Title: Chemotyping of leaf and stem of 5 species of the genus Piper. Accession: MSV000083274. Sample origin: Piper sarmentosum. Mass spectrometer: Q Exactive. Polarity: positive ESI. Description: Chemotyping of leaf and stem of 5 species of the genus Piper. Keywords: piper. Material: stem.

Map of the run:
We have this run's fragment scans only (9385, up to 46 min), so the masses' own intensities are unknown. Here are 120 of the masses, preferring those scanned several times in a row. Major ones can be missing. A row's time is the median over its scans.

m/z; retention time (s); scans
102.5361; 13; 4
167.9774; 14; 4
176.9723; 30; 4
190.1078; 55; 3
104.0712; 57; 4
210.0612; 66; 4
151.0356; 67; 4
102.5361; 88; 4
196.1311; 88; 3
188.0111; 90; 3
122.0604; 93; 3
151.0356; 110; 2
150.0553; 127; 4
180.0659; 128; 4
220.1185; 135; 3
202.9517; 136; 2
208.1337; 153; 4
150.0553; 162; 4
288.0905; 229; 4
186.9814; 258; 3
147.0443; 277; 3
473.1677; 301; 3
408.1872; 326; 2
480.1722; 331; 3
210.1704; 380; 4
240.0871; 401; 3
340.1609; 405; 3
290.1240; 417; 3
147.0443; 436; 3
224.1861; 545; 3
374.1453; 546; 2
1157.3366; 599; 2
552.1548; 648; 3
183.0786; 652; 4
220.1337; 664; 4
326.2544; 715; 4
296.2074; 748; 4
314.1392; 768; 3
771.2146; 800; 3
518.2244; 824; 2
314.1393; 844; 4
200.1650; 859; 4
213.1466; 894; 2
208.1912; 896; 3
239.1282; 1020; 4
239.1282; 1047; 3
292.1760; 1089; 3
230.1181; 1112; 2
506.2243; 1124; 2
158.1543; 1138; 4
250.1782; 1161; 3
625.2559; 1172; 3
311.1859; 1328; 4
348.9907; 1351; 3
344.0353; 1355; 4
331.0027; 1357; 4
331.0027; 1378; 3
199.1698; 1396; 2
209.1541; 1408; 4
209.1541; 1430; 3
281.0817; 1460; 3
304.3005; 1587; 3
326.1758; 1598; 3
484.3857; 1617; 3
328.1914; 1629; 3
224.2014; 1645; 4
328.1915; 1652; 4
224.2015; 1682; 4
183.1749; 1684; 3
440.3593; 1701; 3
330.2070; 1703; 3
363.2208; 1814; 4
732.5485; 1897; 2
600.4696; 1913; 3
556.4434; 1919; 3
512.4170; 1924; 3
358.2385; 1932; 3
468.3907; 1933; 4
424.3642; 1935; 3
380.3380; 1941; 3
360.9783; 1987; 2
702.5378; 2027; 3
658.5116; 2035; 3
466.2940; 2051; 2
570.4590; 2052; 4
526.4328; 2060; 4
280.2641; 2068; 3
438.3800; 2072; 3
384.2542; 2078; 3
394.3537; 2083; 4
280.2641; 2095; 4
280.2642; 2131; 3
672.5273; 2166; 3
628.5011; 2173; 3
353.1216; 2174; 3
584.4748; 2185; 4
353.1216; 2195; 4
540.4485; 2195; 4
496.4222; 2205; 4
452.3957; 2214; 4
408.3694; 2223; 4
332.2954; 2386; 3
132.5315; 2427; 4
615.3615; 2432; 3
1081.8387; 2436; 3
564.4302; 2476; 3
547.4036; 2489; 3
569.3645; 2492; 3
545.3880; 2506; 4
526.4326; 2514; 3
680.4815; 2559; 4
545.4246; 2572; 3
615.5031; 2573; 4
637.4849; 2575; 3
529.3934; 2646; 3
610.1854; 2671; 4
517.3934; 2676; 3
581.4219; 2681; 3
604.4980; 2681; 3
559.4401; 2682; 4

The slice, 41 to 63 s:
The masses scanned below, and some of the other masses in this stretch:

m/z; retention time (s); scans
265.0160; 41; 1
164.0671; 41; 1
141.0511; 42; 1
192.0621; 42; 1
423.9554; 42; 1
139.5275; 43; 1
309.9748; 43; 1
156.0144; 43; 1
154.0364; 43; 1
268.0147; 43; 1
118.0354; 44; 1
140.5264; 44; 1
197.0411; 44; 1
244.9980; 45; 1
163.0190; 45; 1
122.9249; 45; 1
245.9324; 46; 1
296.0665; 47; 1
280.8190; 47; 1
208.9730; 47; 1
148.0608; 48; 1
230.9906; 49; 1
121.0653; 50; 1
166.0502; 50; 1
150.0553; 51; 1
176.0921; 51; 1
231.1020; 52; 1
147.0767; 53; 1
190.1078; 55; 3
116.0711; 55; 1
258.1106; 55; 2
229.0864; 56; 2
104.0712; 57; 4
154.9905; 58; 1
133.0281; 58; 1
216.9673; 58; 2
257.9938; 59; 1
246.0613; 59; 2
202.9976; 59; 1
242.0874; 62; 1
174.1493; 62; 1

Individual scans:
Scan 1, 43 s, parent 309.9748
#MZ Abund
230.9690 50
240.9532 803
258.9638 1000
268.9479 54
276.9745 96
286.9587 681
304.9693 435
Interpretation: Likely inorganic or metal-containing ion.

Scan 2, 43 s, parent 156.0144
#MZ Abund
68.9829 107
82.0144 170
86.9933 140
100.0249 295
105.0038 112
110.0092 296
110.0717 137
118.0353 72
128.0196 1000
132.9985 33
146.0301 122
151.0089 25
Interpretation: Reads as magnesium adduct ion (MgC4H6NO4+).

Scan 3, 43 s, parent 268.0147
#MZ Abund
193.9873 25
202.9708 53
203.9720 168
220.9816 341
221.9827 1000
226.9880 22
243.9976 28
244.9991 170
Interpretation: Likely inorganic or metal-containing ion.

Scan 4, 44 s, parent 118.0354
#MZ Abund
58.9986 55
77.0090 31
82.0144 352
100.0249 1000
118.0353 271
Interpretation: Reads as magnesium adduct ion (MgC2H8NO3+).

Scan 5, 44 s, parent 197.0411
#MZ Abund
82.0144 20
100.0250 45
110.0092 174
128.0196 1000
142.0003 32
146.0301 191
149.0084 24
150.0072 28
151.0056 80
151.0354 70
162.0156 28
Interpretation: Reads as magnesium adduct ion (MgC6H9N2O4+).

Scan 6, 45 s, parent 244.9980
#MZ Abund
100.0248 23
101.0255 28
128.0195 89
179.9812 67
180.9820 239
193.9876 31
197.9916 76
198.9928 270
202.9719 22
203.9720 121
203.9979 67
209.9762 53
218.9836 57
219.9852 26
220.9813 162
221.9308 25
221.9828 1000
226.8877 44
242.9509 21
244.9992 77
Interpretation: Likely inorganic or metal-containing ion.

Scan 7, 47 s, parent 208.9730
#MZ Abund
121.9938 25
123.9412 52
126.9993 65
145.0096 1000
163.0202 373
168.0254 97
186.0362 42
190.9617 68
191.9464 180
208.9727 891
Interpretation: Likely inorganic or metal-containing ion. This scan alone may not settle the call.

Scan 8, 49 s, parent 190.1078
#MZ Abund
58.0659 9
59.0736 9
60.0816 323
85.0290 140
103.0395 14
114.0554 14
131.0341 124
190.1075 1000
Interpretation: Ion formula C8H16NO4+; adduct and structure open.
Annotated peaks: 190.1075 = C8H16NO4+ (precursor); 131.0341 = C5H7O4+ (C3H9N lost); 114.0554 = C5H8NO2+ (C3H8O2 lost); 103.0395 = C4H7O3+ (C4H9NO lost); 85.0290 = C4H5O2+; 60.0816 = C3H10N+

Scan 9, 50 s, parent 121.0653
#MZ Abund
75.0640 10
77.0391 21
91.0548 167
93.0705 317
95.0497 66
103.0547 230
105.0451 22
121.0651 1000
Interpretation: Ion formula C8H9O+; adduct and structure open.
Annotated peaks: 121.0651 = C8H9O+ (precursor); 103.0547 = C8H7+ (H2O lost); 95.0497 = C6H7O+ (C2H2 lost); 93.0705 = C7H9+ (CO lost); 91.0548 = C7H7+ (CH2O lost); 77.0391 = C6H5+ (C2H4O lost)

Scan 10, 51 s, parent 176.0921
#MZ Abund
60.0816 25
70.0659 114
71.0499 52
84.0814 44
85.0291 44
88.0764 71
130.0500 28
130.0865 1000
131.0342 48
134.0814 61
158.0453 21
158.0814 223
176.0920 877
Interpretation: Ion C7H14NO4+, likely [M+H]+ of C7H13NO4; structure open.
Structure candidates for C7H13NO4 [M+H]+, most likely first: 5-acetamido-2-hydroxypentanoic acid, CC(=O)NCCCC(O)C(=O)O (0.11); 2-acetamido-5-hydroxypentanoic acid, CC(=O)NC(CCCO)C(=O)O (in silico) (0.07); other (0.82)
Annotated peaks: 176.0920 = C7H14NO4+ (precursor); 158.0814 = C7H12NO3+ (H2O lost); 134.0814 = C5H12NO3+ (C2H2O lost); 131.0342 = C5H7O4+ (C2H7N lost); 130.0865 = C6H12NO2+ (CH2O2 lost); 88.0764 = C4H10NO+ (C3H4O3 lost); 85.0291 = C4H5O2+ (C3H9NO2 lost); 84.0814 = C5H10N+ (C2H4O4 lost); 71.0499 = C4H7O+; 70.0659 = C4H8N+

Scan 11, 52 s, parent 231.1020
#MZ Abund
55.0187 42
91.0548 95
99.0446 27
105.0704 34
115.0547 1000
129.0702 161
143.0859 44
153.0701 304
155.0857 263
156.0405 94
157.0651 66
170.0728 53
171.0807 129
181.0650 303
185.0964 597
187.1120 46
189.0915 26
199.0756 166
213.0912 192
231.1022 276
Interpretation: Putatively Kawain (C14H14O3, [M+H]+): COC1=CC(=O)OC(C=Cc2ccccc2)C1.
Annotated peaks: 231.1022 = C14H15O3+ (precursor); 213.0912 = C14H13O2+ (H2O lost); 199.0756 = C13H11O2+ (CH4O lost); 189.0915 = C12H13O2+ (C2H2O lost); 187.1120 = C13H15O+ (CO2 lost); 185.0964 = C13H13O+ (CH2O2 lost); 181.0650 = C13H9O+; 171.0807 = C12H11O+ (C2H4O2 lost); 157.0651 = C11H9O+ (C3H6O2 lost); 155.0857 = C12H11+ (C2H4O3 lost); 153.0701 = C12H9+ (C2H6O3 lost); 143.0859 = C11H11+ (C3H4O3 lost); 129.0702 = C10H9+; 115.0547 = C9H7+; 99.0446 = C5H7O2+; 91.0548 = C7H7+ benzyl/tropylium; 55.0187 = C3H3O+

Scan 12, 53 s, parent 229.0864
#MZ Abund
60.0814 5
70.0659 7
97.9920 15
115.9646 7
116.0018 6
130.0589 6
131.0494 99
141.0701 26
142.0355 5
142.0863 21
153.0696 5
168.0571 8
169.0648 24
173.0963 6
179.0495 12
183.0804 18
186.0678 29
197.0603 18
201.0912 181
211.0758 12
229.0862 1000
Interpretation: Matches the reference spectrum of Desmethoxyyangonin. Formula C14H12O3, ion [M+H]+, structure COc1cc(C=Cc2ccccc2)oc(=O)c1. Compound class: Kavalactones.
Annotated peaks: 229.0862 = C14H13O3+ (precursor); 211.0758 = C14H11O2+ (H2O lost); 201.0912 = C13H13O2+ (CO lost); 197.0603 = C13H9O2+ (CH4O lost); 186.0678 = C12H10O2+•; 183.0804 = C13H11O+ (CH2O2 lost); 179.0495 = C13H7O+; 173.0963 = C12H13O+ (C2O2 lost); 169.0648 = C12H9O+ (C2H4O2 lost); 153.0696 = C12H9+ (C2H4O3 lost); 141.0701 = C11H9+ (C3H4O3 lost); 131.0494 = C9H7O+ (C5H6O2 lost)

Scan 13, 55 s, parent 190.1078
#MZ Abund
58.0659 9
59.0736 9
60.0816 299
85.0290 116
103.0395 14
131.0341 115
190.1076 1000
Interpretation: Ion formula C8H16NO4+; adduct and structure open.
Annotated peaks: 190.1076 = C8H16NO4+ (precursor); 131.0341 = C5H7O4+ (C3H9N lost); 103.0395 = C4H7O3+ (C4H9NO lost); 85.0290 = C4H5O2+; 60.0816 = C3H10N+

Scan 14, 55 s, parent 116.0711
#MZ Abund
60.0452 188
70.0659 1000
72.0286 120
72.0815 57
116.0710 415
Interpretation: Likely Proline, O=C(O)C1CCCN1 (C5H9NO2, [M+H]+). Class: Carboxylic acids and derivatives.
Structure candidates for C5H9NO2 [M+H]+, most likely first: Proline, O=C(O)C1CCCN1 (0.83); other (0.17)
Annotated peaks: 116.0710 = C5H10NO2+ (precursor); 72.0815 = C4H10N+ (CO2 lost); 70.0659 = C4H8N+ pyrrolinium (proline/pyrrolidine immonium); 60.0452 = C2H6NO+ (C3H4O lost)

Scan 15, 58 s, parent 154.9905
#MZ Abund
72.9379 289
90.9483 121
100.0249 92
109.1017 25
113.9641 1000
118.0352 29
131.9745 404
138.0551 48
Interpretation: Likely inorganic or metal-containing ion.

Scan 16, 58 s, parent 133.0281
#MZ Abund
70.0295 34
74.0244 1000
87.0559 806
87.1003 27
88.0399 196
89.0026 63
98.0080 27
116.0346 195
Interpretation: No confident match or formula.

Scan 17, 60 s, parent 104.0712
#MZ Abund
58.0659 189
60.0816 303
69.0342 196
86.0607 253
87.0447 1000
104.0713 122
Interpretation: Level 2: gamma-Aminobutyric acid | C4H9NO2 | [M+H]+ | NCCCC(=O)O.
Annotated peaks: 104.0713 = C4H10NO2+ (precursor); 87.0447 = C4H7O2+ (NH3 lost); 86.0607 = C4H8NO+ (H2O lost); 69.0342 = C4H5O+ (H2O + NH3 lost); 60.0816 = C3H10N+ (CO2 lost)

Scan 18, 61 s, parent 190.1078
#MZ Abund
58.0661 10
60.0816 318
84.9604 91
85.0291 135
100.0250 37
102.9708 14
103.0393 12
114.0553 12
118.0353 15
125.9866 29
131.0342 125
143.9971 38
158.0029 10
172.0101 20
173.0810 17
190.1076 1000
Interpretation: Ion formula C8H16NO4+; adduct and structure open.
Annotated peaks: 190.1076 = C8H16NO4+ (precursor); 173.0810 = C8H13O4+ (NH3 lost); 131.0342 = C5H7O4+ (C3H9N lost); 85.0291 = C4H5O2+; 60.0816 = C3H10N+

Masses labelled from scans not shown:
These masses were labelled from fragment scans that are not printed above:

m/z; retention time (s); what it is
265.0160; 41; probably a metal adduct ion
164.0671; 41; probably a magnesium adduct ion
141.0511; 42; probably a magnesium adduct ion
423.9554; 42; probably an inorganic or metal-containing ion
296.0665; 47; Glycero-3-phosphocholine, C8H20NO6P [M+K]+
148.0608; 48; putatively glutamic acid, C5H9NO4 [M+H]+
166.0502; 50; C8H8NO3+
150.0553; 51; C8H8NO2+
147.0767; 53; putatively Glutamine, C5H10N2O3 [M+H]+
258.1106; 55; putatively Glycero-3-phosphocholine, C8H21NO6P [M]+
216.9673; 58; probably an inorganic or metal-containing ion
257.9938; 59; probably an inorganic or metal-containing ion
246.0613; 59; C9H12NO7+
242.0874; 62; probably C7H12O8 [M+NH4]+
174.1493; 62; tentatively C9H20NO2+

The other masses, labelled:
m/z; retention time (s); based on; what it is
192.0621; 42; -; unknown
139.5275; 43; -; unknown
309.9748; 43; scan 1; probably an inorganic or metal-containing ion
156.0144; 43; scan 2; probably a magnesium adduct ion
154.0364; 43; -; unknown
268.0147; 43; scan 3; probably an inorganic or metal-containing ion
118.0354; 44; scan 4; probably a magnesium adduct ion
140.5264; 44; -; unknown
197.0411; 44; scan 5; probably a magnesium adduct ion
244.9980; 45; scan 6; probably an inorganic or metal-containing ion
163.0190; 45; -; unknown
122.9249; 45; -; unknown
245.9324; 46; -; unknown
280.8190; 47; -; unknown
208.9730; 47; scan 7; probably an inorganic or metal-containing ion
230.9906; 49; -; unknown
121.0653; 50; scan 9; C8H9O+
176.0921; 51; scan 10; probably C7H13NO4 [M+H]+
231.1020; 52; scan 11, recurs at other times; putatively Kawain, C14H14O3 [M+H]+ (perhaps background, or a peak's tail)
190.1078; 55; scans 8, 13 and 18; C8H16NO4+
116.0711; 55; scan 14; likely Proline, C5H9NO2 [M+H]+
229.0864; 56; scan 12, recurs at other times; putatively Desmethoxyyangonin, C14H12O3 [M+H]+ (perhaps background, or a peak's tail)
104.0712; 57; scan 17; putatively gamma-Aminobutyric acid, C4H9NO2 [M+H]+
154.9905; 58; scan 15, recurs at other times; probably an inorganic or metal-containing ion (perhaps background, or a peak's tail)
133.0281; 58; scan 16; unknown
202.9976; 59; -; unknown